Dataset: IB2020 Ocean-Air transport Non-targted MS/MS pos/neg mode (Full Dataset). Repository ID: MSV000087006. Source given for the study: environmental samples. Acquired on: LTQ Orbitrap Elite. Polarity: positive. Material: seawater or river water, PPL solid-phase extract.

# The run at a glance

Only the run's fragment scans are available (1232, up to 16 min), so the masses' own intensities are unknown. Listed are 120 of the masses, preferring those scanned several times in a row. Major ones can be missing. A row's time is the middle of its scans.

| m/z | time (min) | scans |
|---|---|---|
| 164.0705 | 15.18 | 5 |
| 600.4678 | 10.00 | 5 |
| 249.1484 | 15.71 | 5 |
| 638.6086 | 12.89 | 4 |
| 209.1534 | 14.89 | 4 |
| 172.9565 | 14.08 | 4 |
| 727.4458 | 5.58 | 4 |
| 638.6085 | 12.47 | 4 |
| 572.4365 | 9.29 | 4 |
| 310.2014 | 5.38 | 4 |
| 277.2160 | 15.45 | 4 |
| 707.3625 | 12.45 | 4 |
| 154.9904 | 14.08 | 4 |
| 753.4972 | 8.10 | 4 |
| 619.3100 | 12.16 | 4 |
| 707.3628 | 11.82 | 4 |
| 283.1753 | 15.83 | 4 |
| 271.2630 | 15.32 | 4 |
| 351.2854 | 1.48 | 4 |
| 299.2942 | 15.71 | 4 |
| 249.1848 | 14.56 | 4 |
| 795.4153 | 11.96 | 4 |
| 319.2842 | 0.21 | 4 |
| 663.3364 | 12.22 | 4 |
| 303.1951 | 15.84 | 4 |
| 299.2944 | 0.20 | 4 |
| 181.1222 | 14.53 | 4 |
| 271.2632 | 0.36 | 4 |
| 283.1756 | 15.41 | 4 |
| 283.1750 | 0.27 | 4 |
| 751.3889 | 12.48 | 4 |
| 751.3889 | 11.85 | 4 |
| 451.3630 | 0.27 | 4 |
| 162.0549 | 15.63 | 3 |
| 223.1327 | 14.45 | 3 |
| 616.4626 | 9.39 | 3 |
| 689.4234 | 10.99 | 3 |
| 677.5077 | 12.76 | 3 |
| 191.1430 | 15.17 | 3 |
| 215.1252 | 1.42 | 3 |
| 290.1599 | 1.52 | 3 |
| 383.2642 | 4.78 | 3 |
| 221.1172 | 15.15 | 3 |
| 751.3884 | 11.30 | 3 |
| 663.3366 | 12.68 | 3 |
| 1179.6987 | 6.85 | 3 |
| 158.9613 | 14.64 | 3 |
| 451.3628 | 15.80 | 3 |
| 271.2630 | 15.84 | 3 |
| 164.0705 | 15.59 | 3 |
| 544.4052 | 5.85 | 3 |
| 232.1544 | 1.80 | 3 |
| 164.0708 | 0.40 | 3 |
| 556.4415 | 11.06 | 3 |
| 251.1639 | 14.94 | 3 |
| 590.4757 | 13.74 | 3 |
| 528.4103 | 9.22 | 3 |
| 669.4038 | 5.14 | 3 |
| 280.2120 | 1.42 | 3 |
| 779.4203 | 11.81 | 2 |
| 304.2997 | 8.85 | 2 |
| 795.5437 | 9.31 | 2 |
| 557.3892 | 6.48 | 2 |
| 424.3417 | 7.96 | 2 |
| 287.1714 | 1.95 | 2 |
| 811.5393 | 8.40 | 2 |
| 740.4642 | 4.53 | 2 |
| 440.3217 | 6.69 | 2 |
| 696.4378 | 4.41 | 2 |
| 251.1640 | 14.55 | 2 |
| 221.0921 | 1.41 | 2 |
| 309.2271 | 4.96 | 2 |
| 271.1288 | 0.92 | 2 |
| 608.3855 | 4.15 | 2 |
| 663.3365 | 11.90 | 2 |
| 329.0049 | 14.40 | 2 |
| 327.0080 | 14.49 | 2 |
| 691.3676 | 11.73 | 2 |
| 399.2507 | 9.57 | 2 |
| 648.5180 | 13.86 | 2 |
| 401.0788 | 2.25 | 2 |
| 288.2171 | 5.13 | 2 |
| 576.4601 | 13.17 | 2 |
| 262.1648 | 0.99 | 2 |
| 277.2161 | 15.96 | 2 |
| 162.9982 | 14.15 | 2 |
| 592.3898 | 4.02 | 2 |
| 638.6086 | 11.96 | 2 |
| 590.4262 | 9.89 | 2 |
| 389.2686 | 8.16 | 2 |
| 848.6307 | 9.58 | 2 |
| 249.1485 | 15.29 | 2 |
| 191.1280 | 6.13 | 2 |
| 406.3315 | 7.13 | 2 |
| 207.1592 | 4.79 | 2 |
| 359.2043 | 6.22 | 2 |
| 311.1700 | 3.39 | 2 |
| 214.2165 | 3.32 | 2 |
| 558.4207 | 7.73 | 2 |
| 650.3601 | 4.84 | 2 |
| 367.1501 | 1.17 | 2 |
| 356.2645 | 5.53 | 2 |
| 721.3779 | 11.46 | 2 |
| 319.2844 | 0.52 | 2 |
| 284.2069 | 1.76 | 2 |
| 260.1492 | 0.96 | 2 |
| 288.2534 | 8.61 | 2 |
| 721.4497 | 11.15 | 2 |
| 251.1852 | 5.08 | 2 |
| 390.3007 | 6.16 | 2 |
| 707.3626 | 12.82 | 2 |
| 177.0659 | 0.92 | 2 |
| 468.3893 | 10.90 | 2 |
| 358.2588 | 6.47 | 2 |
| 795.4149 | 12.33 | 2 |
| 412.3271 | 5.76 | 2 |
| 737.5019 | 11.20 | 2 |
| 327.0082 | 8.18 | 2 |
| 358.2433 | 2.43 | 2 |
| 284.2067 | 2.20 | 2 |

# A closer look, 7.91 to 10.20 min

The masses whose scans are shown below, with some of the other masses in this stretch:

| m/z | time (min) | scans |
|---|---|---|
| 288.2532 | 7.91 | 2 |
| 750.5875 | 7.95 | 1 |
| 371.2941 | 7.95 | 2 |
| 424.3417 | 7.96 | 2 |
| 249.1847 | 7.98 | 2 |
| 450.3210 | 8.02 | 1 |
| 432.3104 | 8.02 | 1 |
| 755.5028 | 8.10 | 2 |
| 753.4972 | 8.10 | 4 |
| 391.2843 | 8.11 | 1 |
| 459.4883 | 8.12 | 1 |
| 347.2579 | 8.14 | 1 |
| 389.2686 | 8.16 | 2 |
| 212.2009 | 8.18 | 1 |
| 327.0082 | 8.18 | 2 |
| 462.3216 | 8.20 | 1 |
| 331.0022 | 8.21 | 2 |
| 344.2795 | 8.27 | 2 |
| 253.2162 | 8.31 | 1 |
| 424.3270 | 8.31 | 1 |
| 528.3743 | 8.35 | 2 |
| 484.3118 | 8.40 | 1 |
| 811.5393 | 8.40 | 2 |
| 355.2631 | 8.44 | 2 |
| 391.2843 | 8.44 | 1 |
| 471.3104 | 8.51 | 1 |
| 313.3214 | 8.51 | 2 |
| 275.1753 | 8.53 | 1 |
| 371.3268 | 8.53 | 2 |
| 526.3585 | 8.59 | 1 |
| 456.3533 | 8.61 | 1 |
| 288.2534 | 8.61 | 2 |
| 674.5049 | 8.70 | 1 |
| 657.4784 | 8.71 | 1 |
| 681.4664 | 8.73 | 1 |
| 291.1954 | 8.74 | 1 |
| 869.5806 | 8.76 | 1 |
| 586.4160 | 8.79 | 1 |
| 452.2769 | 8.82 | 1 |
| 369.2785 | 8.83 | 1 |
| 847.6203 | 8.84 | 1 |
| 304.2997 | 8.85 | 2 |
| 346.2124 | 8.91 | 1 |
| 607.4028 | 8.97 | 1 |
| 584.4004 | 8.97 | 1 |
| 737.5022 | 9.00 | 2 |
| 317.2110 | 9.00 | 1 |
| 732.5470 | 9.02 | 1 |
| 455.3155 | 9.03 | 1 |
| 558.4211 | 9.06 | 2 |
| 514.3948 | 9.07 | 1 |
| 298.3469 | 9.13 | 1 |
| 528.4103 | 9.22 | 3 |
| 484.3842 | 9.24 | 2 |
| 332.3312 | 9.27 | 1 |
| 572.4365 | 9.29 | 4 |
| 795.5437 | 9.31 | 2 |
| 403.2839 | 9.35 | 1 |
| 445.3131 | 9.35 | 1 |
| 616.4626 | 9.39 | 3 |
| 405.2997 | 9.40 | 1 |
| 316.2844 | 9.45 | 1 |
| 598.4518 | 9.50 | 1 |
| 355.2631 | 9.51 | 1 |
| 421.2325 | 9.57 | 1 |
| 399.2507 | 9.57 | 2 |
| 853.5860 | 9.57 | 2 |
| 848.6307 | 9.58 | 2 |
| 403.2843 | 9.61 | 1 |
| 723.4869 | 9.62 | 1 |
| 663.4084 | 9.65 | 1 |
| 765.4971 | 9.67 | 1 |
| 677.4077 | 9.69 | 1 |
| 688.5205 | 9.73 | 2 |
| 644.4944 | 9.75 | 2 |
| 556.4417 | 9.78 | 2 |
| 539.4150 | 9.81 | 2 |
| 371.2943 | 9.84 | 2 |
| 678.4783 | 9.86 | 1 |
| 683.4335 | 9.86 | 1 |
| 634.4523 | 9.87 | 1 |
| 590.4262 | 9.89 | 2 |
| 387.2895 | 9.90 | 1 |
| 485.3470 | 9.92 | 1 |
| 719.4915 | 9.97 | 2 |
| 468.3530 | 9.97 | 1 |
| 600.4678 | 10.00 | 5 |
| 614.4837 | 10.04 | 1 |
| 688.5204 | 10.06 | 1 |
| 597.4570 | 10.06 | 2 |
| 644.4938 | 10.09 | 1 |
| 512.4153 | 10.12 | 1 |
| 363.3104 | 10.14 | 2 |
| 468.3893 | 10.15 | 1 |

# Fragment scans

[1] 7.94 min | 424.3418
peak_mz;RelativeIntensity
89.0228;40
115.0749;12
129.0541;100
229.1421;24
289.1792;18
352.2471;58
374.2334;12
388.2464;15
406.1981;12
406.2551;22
Tentative composition C25H46NO4+.
Annotated peaks:
- m/z 352.2471 C20H34NO4+ loss of C5H12
- m/z 229.1421 C12H21O4+
- m/z 129.0541 C6H9O3+
- m/z 115.0749 C6H11O2+
- m/z 89.0228 C3H5O3+

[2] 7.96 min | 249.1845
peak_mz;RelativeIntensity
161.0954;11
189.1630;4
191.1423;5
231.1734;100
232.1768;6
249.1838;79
Likely formula C16H24O2 ([M+H]+, ion C16H25O2+).
Structure candidates for C16H24O2 [M+H]+, most likely first:
- 0.13 CC1=C2CC3CC(CO)C(C)C2(CC1=O)C3(C)C
- 0.08 CCCC1CCC2=C(CCC3(C)C2=CCC3O)O1
- 0.04 CC1(C)CCCC2(C)C1=CC(=O)C1(C)OCCC21
- 0.75 not listed
Annotated peaks:
- m/z 249.1838 precursor
- m/z 231.1734 C16H23O+ loss of H2O
- m/z 191.1423 C13H19O+ loss of C3H6O
- m/z 189.1630 C14H21+ loss of C2H4O2
- m/z 161.0954 C11H13O+ loss of C5H12O

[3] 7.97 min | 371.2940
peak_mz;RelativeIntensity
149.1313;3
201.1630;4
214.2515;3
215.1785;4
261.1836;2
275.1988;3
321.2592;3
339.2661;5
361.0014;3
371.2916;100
Tentative composition C25H39O2+.
Annotated peaks:
- m/z 371.2916 precursor
- m/z 339.2661 C24H35O+ loss of CH4O
- m/z 275.1988 C18H27O2+ loss of C7H12
- m/z 261.1836 C17H25O2+
- m/z 215.1785 C16H23+
- m/z 201.1630 C15H21+
- m/z 149.1313 C11H17+

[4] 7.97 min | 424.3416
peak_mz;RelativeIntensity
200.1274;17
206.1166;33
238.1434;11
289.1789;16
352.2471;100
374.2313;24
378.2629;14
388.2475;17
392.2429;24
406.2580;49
Unassigned.

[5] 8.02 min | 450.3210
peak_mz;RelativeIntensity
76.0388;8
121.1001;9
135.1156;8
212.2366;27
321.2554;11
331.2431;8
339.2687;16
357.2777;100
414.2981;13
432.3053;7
[M+H]+ of C26H43NO5; a weak lead is glycodeoxycholic acid, CC(CCC(=O)NCC(=O)O)C1CCC2C3CCC4CC(O)CCC4(C)C3CC(O)C12C or something close to it. Likely class: Steroids and steroid derivatives.
Structure candidates for C26H43NO5 [M+H]+, most likely first:
- 0.28 glycodeoxycholic acid, CC(CCC(=O)NCC(=O)O)C1CCC2C3CCC4CC(O)CCC4(C)C3CC(O)C12C
- 0.08 CC(CCC(=O)O)C1CCC2C3CCC4CC(OC(=O)CN)CCC4(C)C3CC(O)C12C
- 0.64 not listed
Annotated peaks:
- m/z 414.2981 C26H40NO3+ loss of 2 H2O
- m/z 357.2777 C24H37O2+ loss of C2H7NO3
- m/z 321.2554 C24H33+
- m/z 212.2366 C14H30N+
- m/z 135.1156 C10H15+
- m/z 121.1001 C9H13+
- m/z 76.0388 C2H6NO2+

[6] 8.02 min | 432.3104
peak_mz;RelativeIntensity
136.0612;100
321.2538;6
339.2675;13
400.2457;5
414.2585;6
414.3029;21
Appears at about the same time as scan 5, and the two masses fit one molecule, C26H43NO5, as [M+H]+ there and [M+H-H2O]+ here. So this ion is probably C26H42NO4+.

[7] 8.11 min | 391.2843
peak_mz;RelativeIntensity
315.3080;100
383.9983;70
The ion is C24H39O4+. A better scan would help confirm this.

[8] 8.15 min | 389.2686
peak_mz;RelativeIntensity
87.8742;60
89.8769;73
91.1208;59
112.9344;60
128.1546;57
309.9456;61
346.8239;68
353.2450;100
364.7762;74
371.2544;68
The ion is C24H37O4+.

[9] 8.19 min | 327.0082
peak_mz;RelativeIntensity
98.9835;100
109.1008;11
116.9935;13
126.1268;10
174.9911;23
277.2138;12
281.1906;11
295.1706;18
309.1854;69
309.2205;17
Tentative composition C9H19Cl3O4P+.

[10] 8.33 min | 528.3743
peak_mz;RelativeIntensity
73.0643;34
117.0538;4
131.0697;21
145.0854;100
Likely formula C25H50O10 ([M+NH4]+, ion C25H54NO10+). A better scan would help confirm this.
Annotated peaks:
- m/z 145.0854 C7H13O3+
- m/z 131.0697 C6H11O3+
- m/z 117.0538 C5H9O3+
- m/z 73.0643 C4H9O+

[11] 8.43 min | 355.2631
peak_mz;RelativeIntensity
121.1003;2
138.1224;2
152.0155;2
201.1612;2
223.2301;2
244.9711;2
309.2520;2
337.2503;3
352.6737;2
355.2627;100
The ion is C24H35O2+. A better scan would help confirm this.

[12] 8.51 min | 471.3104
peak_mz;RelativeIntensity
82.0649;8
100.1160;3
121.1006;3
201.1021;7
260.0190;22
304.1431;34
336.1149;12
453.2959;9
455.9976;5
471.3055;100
Small ions: 121.1006 C9H13+, 82.0649 C5H8N+.

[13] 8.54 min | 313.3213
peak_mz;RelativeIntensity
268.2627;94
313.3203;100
Likely formula C19H40N2O ([M+H]+, ion C19H41N2O+).
Structure candidates for C19H40N2O [M+H]+, most likely first:
- 0.40 N-[3-(dimethylamino)propyl]tetradecanamide, CCCCCCCCCCCCCC(=O)NCCCN(C)C
- 0.03 N-[3-(dimethylamino)propyl]-2-hexyloctanamide, CCCCCCC(CCCCCC)C(=O)NCCCN(C)C
- 0.57 not listed
Annotated peaks:
- m/z 313.3203 precursor
- m/z 268.2627 C17H34NO+ loss of C2H7N

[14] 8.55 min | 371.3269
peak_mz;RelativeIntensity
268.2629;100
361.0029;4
The ion is C21H43N2O3+. A better scan would help confirm this.
Annotated peaks:
- m/z 268.2629 C17H34NO+

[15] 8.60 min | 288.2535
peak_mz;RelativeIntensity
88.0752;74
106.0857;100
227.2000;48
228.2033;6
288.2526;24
Level 2: Lauryl diethanolamide | C16H33NO3 | [M+H]+ | CCCCCCCCCCCC(=O)N(CCO)CCO The spectrum does not place double bonds or branches. Belongs to Lipids and lipid-like molecules / Fatty Acyls.
Annotated peaks:
- m/z 288.2526 precursor
- m/z 227.2000 C14H27O2+ loss of C2H7NO
- m/z 106.0857 C4H12NO2+
- m/z 88.0752 C4H10NO+

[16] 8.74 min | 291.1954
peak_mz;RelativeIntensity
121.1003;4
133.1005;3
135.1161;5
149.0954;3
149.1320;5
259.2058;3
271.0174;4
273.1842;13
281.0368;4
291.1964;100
Ranked ion formulas (unconfirmed): C18H27O3+, score 0.94. If C18H27O3+: fragments: 273.1842 C18H25O2+, 149.1320 C11H17+, 149.0954 C10H13O+, 135.1161 C10H15+, 133.1005 C10H13+, 121.1003 C9H13+. Neutral losses: H2O to 273.1842.

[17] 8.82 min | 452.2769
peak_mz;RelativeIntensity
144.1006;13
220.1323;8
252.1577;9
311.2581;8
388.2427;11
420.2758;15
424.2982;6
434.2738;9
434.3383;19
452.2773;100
Lipid: LPE 16:1 (C21H42NO7P, [M+H]+). Double-bond position and branching are not determined.
Annotated peaks:
- m/z 452.2773 precursor
- m/z 220.1323 C13H18NO2+
- m/z 144.1006 C7H14NO2+

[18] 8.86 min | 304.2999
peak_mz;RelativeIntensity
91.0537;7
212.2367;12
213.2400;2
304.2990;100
[M]+ of C21H38N: Benzododecinium, CCCCCCCCCCCC[N+](C)(C)Cc1ccccc1, or an isomer much like it. Likely class: Benzene and substituted derivatives.
Annotated peaks:
- m/z 304.2990 precursor
- m/z 212.2367 C14H30N+ loss of C7H8
- m/z 91.0537 C7H7+

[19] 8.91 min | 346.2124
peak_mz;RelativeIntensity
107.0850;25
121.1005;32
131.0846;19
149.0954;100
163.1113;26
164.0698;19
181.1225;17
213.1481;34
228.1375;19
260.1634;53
Ranked ion formulas (unconfirmed): C19H28N3O3+, score 0.64. The first would be C19H27N3O3 as [M+H]+. If C19H28N3O3+: fragments: 260.1634 C16H22NO2+, 228.1375 C15H18NO+, 213.1481 C12H21O3+, 164.0698 C9H10NO2+, 163.1113 C11H15O+, 149.0954 C10H13O+, 131.0846 C10H11+, 121.1005 C9H13+, 107.0850 C8H11+.

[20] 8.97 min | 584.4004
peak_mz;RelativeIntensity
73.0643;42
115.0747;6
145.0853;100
Ranked ion formulas (unconfirmed): C28H58NO11+, score 0.89. The first would be C28H54O11 as [M+NH4]+. If C28H58NO11+: fragment formulas: 145.0853 C7H13O3+, 115.0747 C6H11O2+, 73.0643 C4H9O+.

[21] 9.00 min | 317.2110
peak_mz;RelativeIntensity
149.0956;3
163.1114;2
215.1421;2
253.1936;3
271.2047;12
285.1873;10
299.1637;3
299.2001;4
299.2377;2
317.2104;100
Likely formula C20H28O3 ([M+H]+, ion C20H29O3+). Likely class: Prenol lipids.
Structure candidates for C20H28O3 [M+H]+, most likely first:
- 0.19 C=CC1(C)CCC2=C(CCC3C(C)(C(=O)O)CCCC23C)C1=O
- 0.17 7-oxo-13-epi-pimara-8,15-dien-18-oic acid, C=CC1(C)CCC2=C(C1)C(=O)CC1C(C)(C(=O)O)CCCC21C
- 0.09 C=CC1(C)CC2CCC3C(C)(C(=O)O)CCCC3(C)C2=CC1=O
- 0.05 CC(C)C1=CCC2C(=CCC3C(C)(C(=O)O)CCCC23C)C1=O
- 0.50 not listed
Annotated peaks:
- m/z 317.2104 precursor
- m/z 299.2001 C20H27O2+ loss of H2O
- m/z 271.2047 C19H27O+ loss of CH2O2
- m/z 253.1936 C19H25+ loss of CH2O2 + H2O
- m/z 215.1421 C15H19O+
- m/z 163.1114 C11H15O+
- m/z 149.0956 C10H13O+

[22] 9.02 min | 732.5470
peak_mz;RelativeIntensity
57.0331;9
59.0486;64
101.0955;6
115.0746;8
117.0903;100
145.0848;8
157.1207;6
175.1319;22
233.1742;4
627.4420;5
C36H74O13, seen as [M+NH4]+; assigned to PPG (12), CC(O)COC(C)COC(C)COC(C)COC(C)COC(C)COC(C)COC(C)COC(C)COC(C)COC(C)COC(C)CO. Likely class: Organooxygen compounds.
Structure candidates for C36H74O13 [M+NH4]+, most likely first:
- 0.92 PPG (12), CC(O)COC(C)COC(C)COC(C)COC(C)COC(C)COC(C)COC(C)COC(C)COC(C)COC(C)COC(C)CO
- 0.08 not listed
Annotated peaks:
- m/z 233.1742 C12H25O4+
- m/z 175.1319 C9H19O3+
- m/z 157.1207 C9H17O2+
- m/z 145.0848 C7H13O3+
- m/z 117.0903 C6H13O2+
- m/z 115.0746 C6H11O2+
- m/z 101.0955 C6H13O+
- m/z 59.0486 C3H7O+
- m/z 57.0331 C3H5O+

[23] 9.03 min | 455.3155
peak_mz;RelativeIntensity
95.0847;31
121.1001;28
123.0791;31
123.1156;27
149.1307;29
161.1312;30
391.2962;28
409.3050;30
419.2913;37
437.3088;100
Tentative composition C29H43O4+.

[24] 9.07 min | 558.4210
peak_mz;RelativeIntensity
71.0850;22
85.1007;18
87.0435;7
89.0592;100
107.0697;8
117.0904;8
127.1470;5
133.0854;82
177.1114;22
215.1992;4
[M+NH4]+ of C27H56O10; best candidate, uncertain: CCCCCCCCCOCCOCCOCCOCCOCCOCCOCCOCCOCCO. Likely class: Organooxygen compounds.
Structure candidates for C27H56O10 [M+NH4]+, most likely first:
- 0.54 CCCCCCCCCOCCOCCOCCOCCOCCOCCOCCOCCOCCO
- 0.46 not listed
Annotated peaks:
- m/z 215.1992 C13H27O2+
- m/z 177.1114 C8H17O4+
- m/z 133.0854 C6H13O3+
- m/z 127.1470 C9H19+
- m/z 117.0904 C6H13O2+
- m/z 107.0697 C4H11O3+
- m/z 89.0592 C4H9O2+
- m/z 87.0435 C4H7O2+
- m/z 85.1007 C6H13+
- m/z 71.0850 C5H11+

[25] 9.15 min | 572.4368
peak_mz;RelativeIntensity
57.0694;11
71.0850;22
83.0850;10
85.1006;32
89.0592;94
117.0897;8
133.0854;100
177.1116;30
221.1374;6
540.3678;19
[M+NH4]+ of C28H58O10; a weak lead is CCCCCCCCCCOCCOCCOCCOCCOCCOCCOCCOCCOCCO or something close to it. Likely class: Organooxygen compounds.
Annotated peaks:
- m/z 221.1374 C10H21O5+
- m/z 177.1116 C8H17O4+
- m/z 133.0854 C6H13O3+
- m/z 117.0897 C6H13O2+
- m/z 89.0592 C4H9O2+
- m/z 85.1006 C6H13+
- m/z 83.0850 C6H11+
- m/z 71.0850 C5H11+
- m/z 57.0694 C4H9+

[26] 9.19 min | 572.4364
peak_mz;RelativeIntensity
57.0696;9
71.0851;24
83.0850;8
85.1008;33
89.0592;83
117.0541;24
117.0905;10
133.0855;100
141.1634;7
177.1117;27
[M+NH4]+ of C28H58O10; a weak lead is CCCCCCCCCCOCCOCCOCCOCCOCCOCCOCCOCCOCCO or something close to it. Likely class: Organooxygen compounds.
Annotated peaks:
- m/z 177.1117 C8H17O4+
- m/z 141.1634 C10H21+
- m/z 133.0855 C6H13O3+
- m/z 117.0905 C6H13O2+
- m/z 117.0541 C5H9O3+
- m/z 89.0592 C4H9O2+
- m/z 85.1008 C6H13+
- m/z 83.0850 C6H11+
- m/z 71.0851 C5H11+
- m/z 57.0696 C4H9+

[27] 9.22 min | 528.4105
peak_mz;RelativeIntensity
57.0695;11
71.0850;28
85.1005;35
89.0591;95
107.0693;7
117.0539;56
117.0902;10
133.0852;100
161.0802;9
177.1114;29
[M+NH4]+ of C26H54O9; a weak lead is CCCCCCCCCCOCCOCCOCCOCCOCCOCCOCCOCCO or something close to it. Likely class: Organooxygen compounds.
Annotated peaks:
- m/z 177.1114 C8H17O4+
- m/z 161.0802 C7H13O4+
- m/z 133.0852 C6H13O3+
- m/z 117.0902 C6H13O2+
- m/z 117.0539 C5H9O3+
- m/z 107.0693 C4H11O3+
- m/z 89.0591 C4H9O2+
- m/z 85.1005 C6H13+
- m/z 71.0850 C5H11+
- m/z 57.0695 C4H9+

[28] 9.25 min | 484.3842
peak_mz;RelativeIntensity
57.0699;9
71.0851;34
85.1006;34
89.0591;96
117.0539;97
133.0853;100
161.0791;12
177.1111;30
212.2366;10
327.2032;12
[M+NH4]+ of C24H50O8; a weak lead is CCCCCCCCCCOCCOCCOCCOCCOCCOCCOCCO or something close to it. Likely class: Organooxygen compounds.
Annotated peaks:
- m/z 212.2366 C14H30N+
- m/z 177.1111 C8H17O4+
- m/z 133.0853 C6H13O3+
- m/z 117.0539 C5H9O3+
- m/z 89.0591 C4H9O2+
- m/z 85.1006 C6H13+
- m/z 71.0851 C5H11+
- m/z 57.0699 C4H9+

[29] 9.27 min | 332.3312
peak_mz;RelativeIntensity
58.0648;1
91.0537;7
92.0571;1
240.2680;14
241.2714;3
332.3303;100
The ion is C23H42N+. Likely class: Benzene and substituted derivatives.
Annotated peaks:
- m/z 332.3303 precursor
- m/z 240.2680 C16H34N+ loss of C7H8
- m/z 91.0537 C7H7+
- m/z 58.0648 C3H8N+

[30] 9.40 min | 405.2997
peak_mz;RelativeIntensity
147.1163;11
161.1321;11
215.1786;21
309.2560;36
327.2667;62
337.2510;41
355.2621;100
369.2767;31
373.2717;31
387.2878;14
Level 3: C25H40O4 | [M+H]+ | methyl (3alpha)-3-hydroxy-12-oxocholan-24-oate or isomer | C(CC(C)C1CCC2C3CCC4CC(O)CCC4(C)C3CC(=O)C12C)C(=O)OC. (Lipids and lipid-like molecules / Steroids and steroid derivatives).
Annotated peaks:
- m/z 387.2878 C25H39O3+ loss of H2O
- m/z 373.2717 C24H37O3+ loss of CH4O
- m/z 369.2767 C25H37O2+ loss of 2 H2O
- m/z 355.2621 C24H35O2+
- m/z 337.2510 C24H33O+
- m/z 327.2667 C23H35O+ loss of C2H6O3
- m/z 309.2560 C23H33+
- m/z 215.1786 C16H23+
- m/z 161.1321 C12H17+
- m/z 147.1163 C11H15+

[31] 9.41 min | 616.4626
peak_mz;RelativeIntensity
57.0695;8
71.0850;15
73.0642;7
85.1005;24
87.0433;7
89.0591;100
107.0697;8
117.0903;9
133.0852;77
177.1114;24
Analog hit: Polidocanol | CCCCCCCCCCCCOCCOCCOCCOCCOCCOCCOCCOCCOCCO | [M+NH4]+ | delta +15.9949 | +O. Formula C30H62O11, [M+NH4]+. Probably an extra oxygen (hydroxylated or oxidized form); the site is not known. The link is tentative.
Annotated peaks:
- m/z 177.1114 C8H17O4+
- m/z 133.0852 C6H13O3+
- m/z 117.0903 C6H13O2+
- m/z 107.0697 C4H11O3+
- m/z 89.0591 C4H9O2+
- m/z 87.0433 C4H7O2+
- m/z 85.1005 C6H13+
- m/z 73.0642 C4H9O+
- m/z 71.0850 C5H11+
- m/z 57.0695 C4H9+

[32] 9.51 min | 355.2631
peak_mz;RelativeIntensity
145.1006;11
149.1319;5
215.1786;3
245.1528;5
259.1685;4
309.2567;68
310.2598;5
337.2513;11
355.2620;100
The ion is C24H35O2+. Likely class: Steroids and steroid derivatives.
Annotated peaks:
- m/z 355.2620 precursor
- m/z 337.2513 C24H33O+ loss of H2O
- m/z 309.2567 C23H33+ loss of CH2O2
- m/z 259.1685 C17H23O2+ loss of C7H12
- m/z 245.1528 C16H21O2+
- m/z 215.1786 C16H23+
- m/z 149.1319 C11H17+
- m/z 145.1006 C11H13+

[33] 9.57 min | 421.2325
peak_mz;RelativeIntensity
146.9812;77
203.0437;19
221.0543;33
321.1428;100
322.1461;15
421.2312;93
Likely formula C18H39O7P ([M+Na]+, ion C18H39NaO7P+). Likely class: Organic phosphoric acids and derivatives.
Structure candidates for C18H39O7P [M+Na]+, most likely first:
- 0.17 Tri(butoxyethyl)phosphate, CCCCOCCOP(=O)(OCCOCCCC)OCCOCCCC
- 0.83 not listed
Annotated peaks:
- m/z 421.2312 precursor
- m/z 321.1428 C12H27NaO6P+
- m/z 221.0543 C6H15NaO5P+
- m/z 203.0437 C6H13NaO4P+
- m/z 146.9812 C2H5NaO4P+

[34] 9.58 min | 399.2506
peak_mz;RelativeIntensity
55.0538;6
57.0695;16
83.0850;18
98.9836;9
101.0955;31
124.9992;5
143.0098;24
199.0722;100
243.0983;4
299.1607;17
Comes out with scan 33, and together they fit one molecule, C18H39O7P, as [M+Na]+ there and [M+H]+ here. [M+H]+, C18H39O7P, CCCCOCCOP(=O)(OCCOCCCC)OCCOCCCC, Tri(butoxyethyl)phosphate [level 2]. Compound class: Organic phosphoric acids and derivatives.
Annotated peaks:
- m/z 299.1607 C12H28O6P+
- m/z 243.0983 C8H20O6P+
- m/z 199.0722 C6H16O5P+
- m/z 143.0098 C2H8O5P+
- m/z 124.9992 C2H6O4P+
- m/z 101.0955 C6H13O+
- m/z 98.9836 H4O4P+
- m/z 83.0850 C6H11+
- m/z 57.0695 C4H9+

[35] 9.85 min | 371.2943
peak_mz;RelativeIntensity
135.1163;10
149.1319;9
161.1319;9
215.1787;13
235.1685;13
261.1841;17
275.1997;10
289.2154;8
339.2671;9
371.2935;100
The ion is C25H39O2+. Likely class: Steroids and steroid derivatives.
Annotated peaks:
- m/z 371.2935 precursor
- m/z 339.2671 C24H35O+ loss of CH4O
- m/z 289.2154 C19H29O2+ loss of C6H10
- m/z 275.1997 C18H27O2+ loss of C7H12
- m/z 261.1841 C17H25O2+
- m/z 235.1685 C15H23O2+
- m/z 215.1787 C16H23+
- m/z 161.1319 C12H17+
- m/z 149.1319 C11H17+
- m/z 135.1163 C10H15+

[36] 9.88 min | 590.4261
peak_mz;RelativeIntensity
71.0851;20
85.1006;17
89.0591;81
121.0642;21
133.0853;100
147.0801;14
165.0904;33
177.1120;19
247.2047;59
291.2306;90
[M+NH4]+ of C31H56O9; a weak lead is CCCCCCCCCc1ccc(OCCOCCOCCOCCOCCOCCOCCOCCO)cc1 or something close to it. Likely class: Phenol ethers.
Structure candidates for C31H56O9 [M+NH4]+, most likely first:
- 0.30 CCCCCCCCCc1ccc(OCCOCCOCCOCCOCCOCCOCCOCCO)cc1
- 0.20 CCCCCCC(C)(C)c1ccc(OCCOCCOCCOCCOCCOCCOCCOCCO)cc1
- 0.50 not listed
Annotated peaks:
- m/z 291.2306 C19H31O2+
- m/z 247.2047 C17H27O+
- m/z 165.0904 C10H13O2+
- m/z 147.0801 C10H11O+
- m/z 121.0642 C8H9O+
- m/z 85.1006 C6H13+
- m/z 71.0851 C5H11+

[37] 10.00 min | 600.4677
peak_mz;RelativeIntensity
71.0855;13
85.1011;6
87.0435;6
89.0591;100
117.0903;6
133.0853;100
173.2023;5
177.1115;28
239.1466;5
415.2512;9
[M+NH4]+ of C30H62O10; probably Polidocanol, CCCCCCCCCCCCOCCOCCOCCOCCOCCOCCOCCOCCOCCO or a near isomer. Likely class: Organooxygen compounds.
Annotated peaks:
- m/z 415.2512 C18H39O10+
- m/z 177.1115 C8H17O4+
- m/z 133.0853 C6H13O3+
- m/z 117.0903 C6H13O2+
- m/z 89.0591 C4H9O2+
- m/z 87.0435 C4H7O2+
- m/z 85.1011 C6H13+
- m/z 71.0855 C5H11+

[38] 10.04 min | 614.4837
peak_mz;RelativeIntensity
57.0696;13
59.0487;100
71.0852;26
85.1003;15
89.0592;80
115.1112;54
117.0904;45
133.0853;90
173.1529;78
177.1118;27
[M+NH4]+ of C31H64O10; a weak lead is CCCCCCCCCCCCCOCCOCCOCCOCCOCCOCCOCCOCCOCCO or something close to it. Likely class: Organooxygen compounds.
Structure candidates for C31H64O10 [M+NH4]+, most likely first:
- 0.09 CCCCCCCCCCCCCOCCOCCOCCOCCOCCOCCOCCOCCOCCO
- 0.07 CCCCCCCCCCOCC(C)OCC(C)OCC(C)OCCOCCOCCOCCOCCOCCO
- 0.05 CCCCCCCOCC(C)OCC(C)OCC(C)OCC(C)OCC(C)OCC(C)OCCOCCOCCO (in silico)
- 0.79 not listed
Annotated peaks:
- m/z 177.1118 C8H17O4+
- m/z 173.1529 C10H21O2+
- m/z 133.0853 C6H13O3+
- m/z 117.0904 C6H13O2+
- m/z 115.1112 C7H15O+
- m/z 89.0592 C4H9O2+
- m/z 85.1003 C6H13+
- m/z 71.0852 C5H11+
- m/z 59.0487 C3H7O+
- m/z 57.0696 C4H9+

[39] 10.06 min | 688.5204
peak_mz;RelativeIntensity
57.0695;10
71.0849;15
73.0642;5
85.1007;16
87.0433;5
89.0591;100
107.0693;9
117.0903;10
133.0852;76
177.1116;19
[M+NH4]+ of C34H70O12; a weak lead is CCCCCCCCCCCCOCCOCCOCCOCCOCCOCCOCCOCCOCCOCCOCCO or something close to it. Likely class: Organooxygen compounds.
Annotated peaks:
- m/z 177.1116 C8H17O4+
- m/z 133.0852 C6H13O3+
- m/z 117.0903 C6H13O2+
- m/z 107.0693 C4H11O3+
- m/z 89.0591 C4H9O2+
- m/z 87.0433 C4H7O2+
- m/z 85.1007 C6H13+
- m/z 73.0642 C4H9O+
- m/z 71.0849 C5H11+
- m/z 57.0695 C4H9+

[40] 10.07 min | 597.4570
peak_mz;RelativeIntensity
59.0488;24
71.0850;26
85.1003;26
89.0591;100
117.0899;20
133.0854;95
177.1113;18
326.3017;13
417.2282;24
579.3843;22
Appears at about the same time as scan 38, and together they fit one molecule, C31H64O10, as [M+NH4]+ there and [M+H]+ here. So this ion is probably C31H65O10+.
Structure candidates for C31H64O10 [M+H]+, most likely first:
- 0.38 CCCCCCCCCCCCCOCCOCCOCCOCCOCCOCCOCCOCCOCCO
- 0.62 not listed
Annotated peaks:
- m/z 177.1113 C8H17O4+
- m/z 133.0854 C6H13O3+
- m/z 117.0899 C6H13O2+
- m/z 89.0591 C4H9O2+
- m/z 85.1003 C6H13+
- m/z 71.0850 C5H11+
- m/z 59.0488 C3H7O+

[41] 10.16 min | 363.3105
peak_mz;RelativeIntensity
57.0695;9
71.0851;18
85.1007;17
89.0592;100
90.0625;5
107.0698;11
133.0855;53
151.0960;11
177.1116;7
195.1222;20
[M+H]+ of C20H42O5; a weak lead is 3,6,9,12-Tetraoxatetracosan-1-ol, CCCCCCCCCCCCOCCOCCOCCOCCO or something close to it. Likely class: Organooxygen compounds.
Annotated peaks:
- m/z 195.1222 C8H19O5+
- m/z 151.0960 C6H15O4+
- m/z 107.0698 C4H11O3+
- m/z 85.1007 C6H13+
- m/z 71.0851 C5H11+
- m/z 57.0695 C4H9+

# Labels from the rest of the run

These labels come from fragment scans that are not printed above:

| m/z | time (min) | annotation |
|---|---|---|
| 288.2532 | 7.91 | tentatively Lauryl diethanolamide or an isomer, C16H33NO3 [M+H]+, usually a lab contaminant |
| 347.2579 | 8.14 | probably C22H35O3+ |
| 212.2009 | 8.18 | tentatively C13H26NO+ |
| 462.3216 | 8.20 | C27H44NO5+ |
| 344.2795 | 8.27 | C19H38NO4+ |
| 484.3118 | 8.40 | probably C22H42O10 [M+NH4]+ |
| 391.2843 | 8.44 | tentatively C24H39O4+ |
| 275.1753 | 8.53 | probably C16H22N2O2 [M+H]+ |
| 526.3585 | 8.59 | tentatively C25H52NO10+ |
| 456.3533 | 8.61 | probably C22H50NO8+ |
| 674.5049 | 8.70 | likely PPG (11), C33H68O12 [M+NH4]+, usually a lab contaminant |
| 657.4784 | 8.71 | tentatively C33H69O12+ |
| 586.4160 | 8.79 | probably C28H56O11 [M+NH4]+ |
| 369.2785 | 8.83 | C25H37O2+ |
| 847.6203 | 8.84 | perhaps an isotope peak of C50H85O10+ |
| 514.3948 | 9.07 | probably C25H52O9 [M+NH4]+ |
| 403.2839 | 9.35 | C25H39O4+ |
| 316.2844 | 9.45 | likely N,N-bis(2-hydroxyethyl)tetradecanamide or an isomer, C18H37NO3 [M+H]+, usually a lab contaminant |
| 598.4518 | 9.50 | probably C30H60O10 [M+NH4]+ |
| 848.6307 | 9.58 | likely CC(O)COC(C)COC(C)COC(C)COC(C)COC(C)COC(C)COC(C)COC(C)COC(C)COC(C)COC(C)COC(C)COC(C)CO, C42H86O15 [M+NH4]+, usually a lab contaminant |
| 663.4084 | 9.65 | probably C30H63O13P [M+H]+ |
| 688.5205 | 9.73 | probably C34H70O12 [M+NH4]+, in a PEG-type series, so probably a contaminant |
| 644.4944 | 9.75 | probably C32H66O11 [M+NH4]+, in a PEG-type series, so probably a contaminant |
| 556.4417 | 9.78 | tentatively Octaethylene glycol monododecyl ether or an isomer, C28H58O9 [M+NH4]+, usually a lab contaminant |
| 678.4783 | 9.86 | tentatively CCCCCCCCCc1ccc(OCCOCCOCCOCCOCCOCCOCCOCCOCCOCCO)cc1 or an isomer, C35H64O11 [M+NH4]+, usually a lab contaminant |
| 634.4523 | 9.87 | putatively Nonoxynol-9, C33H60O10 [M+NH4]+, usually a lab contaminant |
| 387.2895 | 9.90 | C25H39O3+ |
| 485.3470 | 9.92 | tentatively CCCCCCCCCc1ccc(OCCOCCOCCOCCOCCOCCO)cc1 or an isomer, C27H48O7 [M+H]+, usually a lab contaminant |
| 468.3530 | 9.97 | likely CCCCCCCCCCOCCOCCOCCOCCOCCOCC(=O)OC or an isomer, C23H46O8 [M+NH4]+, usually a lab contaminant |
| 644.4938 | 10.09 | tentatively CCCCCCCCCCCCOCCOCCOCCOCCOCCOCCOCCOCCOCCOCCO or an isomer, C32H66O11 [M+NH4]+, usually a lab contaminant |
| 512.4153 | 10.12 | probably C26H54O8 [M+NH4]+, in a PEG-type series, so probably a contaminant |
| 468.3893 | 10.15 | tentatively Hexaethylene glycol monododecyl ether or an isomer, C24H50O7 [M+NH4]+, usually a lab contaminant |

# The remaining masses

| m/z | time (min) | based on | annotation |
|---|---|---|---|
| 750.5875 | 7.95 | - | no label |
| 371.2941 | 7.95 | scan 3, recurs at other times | tentatively C25H39O2+ (perhaps background, or a peak's tail) |
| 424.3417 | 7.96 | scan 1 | tentatively C25H46NO4+ |
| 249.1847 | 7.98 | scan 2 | probably C16H24O2 [M+H]+ |
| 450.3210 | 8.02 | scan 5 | tentatively glycodeoxycholic acid or an isomer, C26H43NO5 [M+H]+ |
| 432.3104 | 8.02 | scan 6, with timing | probably [M+H-H2O]+ of the molecule that gives 450.3210 (tentatively glycodeoxycholic acid or an isomer) |
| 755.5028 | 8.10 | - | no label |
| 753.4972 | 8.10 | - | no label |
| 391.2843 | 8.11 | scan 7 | probably C24H39O4+ |
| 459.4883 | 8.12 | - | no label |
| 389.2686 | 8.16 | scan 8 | probably C24H37O4+ |
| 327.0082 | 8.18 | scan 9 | tentatively C9H19Cl3O4P+ |
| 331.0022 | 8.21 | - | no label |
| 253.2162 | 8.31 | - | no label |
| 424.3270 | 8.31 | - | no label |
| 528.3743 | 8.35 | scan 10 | probably C25H50O10 [M+NH4]+ |
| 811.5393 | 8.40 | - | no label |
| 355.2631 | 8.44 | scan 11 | probably C24H35O2+ |
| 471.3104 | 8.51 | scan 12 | no label |
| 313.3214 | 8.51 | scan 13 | probably C19H40N2O [M+H]+ |
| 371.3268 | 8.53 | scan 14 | probably C21H43N2O3+ |
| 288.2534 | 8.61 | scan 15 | putatively Lauryl diethanolamide or an isomer, C16H33NO3 [M+H]+, usually a lab contaminant |
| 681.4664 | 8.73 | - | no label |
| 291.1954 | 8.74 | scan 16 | no label |
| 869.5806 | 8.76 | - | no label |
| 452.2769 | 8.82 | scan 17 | LPE 16:1, C21H42NO7P [M+H]+ |
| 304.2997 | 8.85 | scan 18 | Benzododecinium or an isomer, C21H38N [M]+, usually a lab contaminant |
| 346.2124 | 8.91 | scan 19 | no label |
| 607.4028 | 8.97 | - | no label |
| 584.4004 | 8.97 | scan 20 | no label |
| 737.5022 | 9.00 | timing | probably [M+Na]+ of the molecule that gives 732.5470 (PPG (12)), usually a lab contaminant |
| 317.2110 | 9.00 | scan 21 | probably C20H28O3 [M+H]+ |
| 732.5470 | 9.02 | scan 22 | PPG (12), C36H74O13 [M+NH4]+, usually a lab contaminant |
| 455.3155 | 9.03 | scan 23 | tentatively C29H43O4+ |
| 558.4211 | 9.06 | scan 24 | tentatively CCCCCCCCCOCCOCCOCCOCCOCCOCCOCCOCCOCCO, C27H56O10 [M+NH4]+, usually a lab contaminant |
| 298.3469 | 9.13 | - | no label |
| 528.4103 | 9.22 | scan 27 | tentatively CCCCCCCCCCOCCOCCOCCOCCOCCOCCOCCOCCO or an isomer, C26H54O9 [M+NH4]+, usually a lab contaminant |
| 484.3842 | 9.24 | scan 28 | tentatively CCCCCCCCCCOCCOCCOCCOCCOCCOCCOCCO or an isomer, C24H50O8 [M+NH4]+, usually a lab contaminant |
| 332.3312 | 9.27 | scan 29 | C23H42N+ |
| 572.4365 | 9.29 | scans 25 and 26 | tentatively CCCCCCCCCCOCCOCCOCCOCCOCCOCCOCCOCCOCCO or an isomer, C28H58O10 [M+NH4]+, usually a lab contaminant |
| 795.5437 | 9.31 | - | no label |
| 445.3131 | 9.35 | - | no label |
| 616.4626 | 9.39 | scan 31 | probably C30H62O11 [M+NH4]+ |
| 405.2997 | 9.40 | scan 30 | tentatively methyl (3alpha)-3-hydroxy-12-oxocholan-24-oate or an isomer, C25H40O4 [M+H]+ |
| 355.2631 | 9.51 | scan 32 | C24H35O2+ |
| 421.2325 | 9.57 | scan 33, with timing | probably [M+Na]+ of the molecule that gives 399.2507 (putatively Tri(butoxyethyl)phosphate), usually a lab contaminant |
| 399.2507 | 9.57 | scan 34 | putatively Tri(butoxyethyl)phosphate, C18H39O7P [M+H]+, usually a lab contaminant |
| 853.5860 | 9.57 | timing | probably [M+Na]+ of the molecule that gives 848.6307 (C42H86O15), usually a lab contaminant |
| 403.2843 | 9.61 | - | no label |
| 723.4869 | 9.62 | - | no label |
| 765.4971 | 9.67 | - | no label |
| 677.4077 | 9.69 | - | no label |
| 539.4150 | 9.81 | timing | probably [M+H]+ of the molecule that gives 556.4417 (tentatively Octaethylene glycol monododecyl ether or an isomer), usually a lab contaminant |
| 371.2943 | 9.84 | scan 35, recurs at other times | C25H39O2+ (perhaps background, or a peak's tail) |
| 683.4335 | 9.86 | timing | probably [M+Na]+ of the molecule that gives 678.4783 (C35H64O11), usually a lab contaminant |
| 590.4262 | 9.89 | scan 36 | tentatively CCCCCCCCCc1ccc(OCCOCCOCCOCCOCCOCCOCCOCCO)cc1 or an isomer, C31H56O9 [M+NH4]+, usually a lab contaminant |
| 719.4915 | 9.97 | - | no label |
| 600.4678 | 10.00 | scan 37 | likely Polidocanol or an isomer, C30H62O10 [M+NH4]+, usually a lab contaminant |
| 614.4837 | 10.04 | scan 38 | tentatively CCCCCCCCCCCCCOCCOCCOCCOCCOCCOCCOCCOCCOCCO or an isomer, C31H64O10 [M+NH4]+, usually a lab contaminant |
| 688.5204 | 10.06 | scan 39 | tentatively CCCCCCCCCCCCOCCOCCOCCOCCOCCOCCOCCOCCOCCOCCOCCO or an isomer, C34H70O12 [M+NH4]+, usually a lab contaminant |
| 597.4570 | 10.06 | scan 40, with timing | probably [M+H]+ of the molecule that gives 614.4837 (tentatively CCCCCCCCCCCCCOCCOCCOCCOCCOCCOCCOCCOCCOCCO or an isomer), usually a lab contaminant |
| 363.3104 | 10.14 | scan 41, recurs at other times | tentatively 3,6,9,12-Tetraoxatetracosan-1-ol or an isomer, C20H42O5 [M+H]+, usually a lab contaminant (perhaps background, or a peak's tail) |

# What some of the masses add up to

- At 8.02 min, 2 masses probably come from one molecule, tentatively glycodeoxycholic acid or an isomer (C26H43NO5): 450.3210 [M+H]+ and 432.3104 [M+H-H2O]+.
- At 9.02 min, 2 masses probably come from one molecule, PPG (12) (C36H74O13), usually a lab contaminant: 732.5470 [M+NH4]+ and 737.5022 [M+Na]+.
- At 9.57 min, 2 masses probably come from one molecule, putatively Tri(butoxyethyl)phosphate (C18H39O7P), usually a lab contaminant: 399.2507 [M+H]+ and 421.2325 [M+Na]+.
- At 9.58 min, 2 masses probably come from one molecule, likely CC(O)COC(C)COC(C)COC(C)COC(C)COC(C)COC(C)COC(C)COC(C)COC(C)COC(C)COC(C)COC(C)COC(C)CO (C42H86O15), usually a lab contaminant: 848.6307 [M+NH4]+ and 853.5860 [M+Na]+.
- At 9.78 min, 2 masses probably come from one molecule, tentatively Octaethylene glycol monododecyl ether or an isomer (C28H58O9), usually a lab contaminant: 556.4417 [M+NH4]+ and 539.4150 [M+H]+.
- At 9.86 min, 2 masses probably come from one molecule, tentatively CCCCCCCCCc1ccc(OCCOCCOCCOCCOCCOCCOCCOCCOCCOCCO)cc1 or an isomer (C35H64O11), usually a lab contaminant: 678.4783 [M+NH4]+ and 683.4335 [M+Na]+.
- At 10.04 min, 2 masses probably come from one molecule, tentatively CCCCCCCCCCCCCOCCOCCOCCOCCOCCOCCOCCOCCOCCO or an isomer (C31H64O10), usually a lab contaminant: 614.4837 [M+NH4]+ and 597.4570 [M+H]+.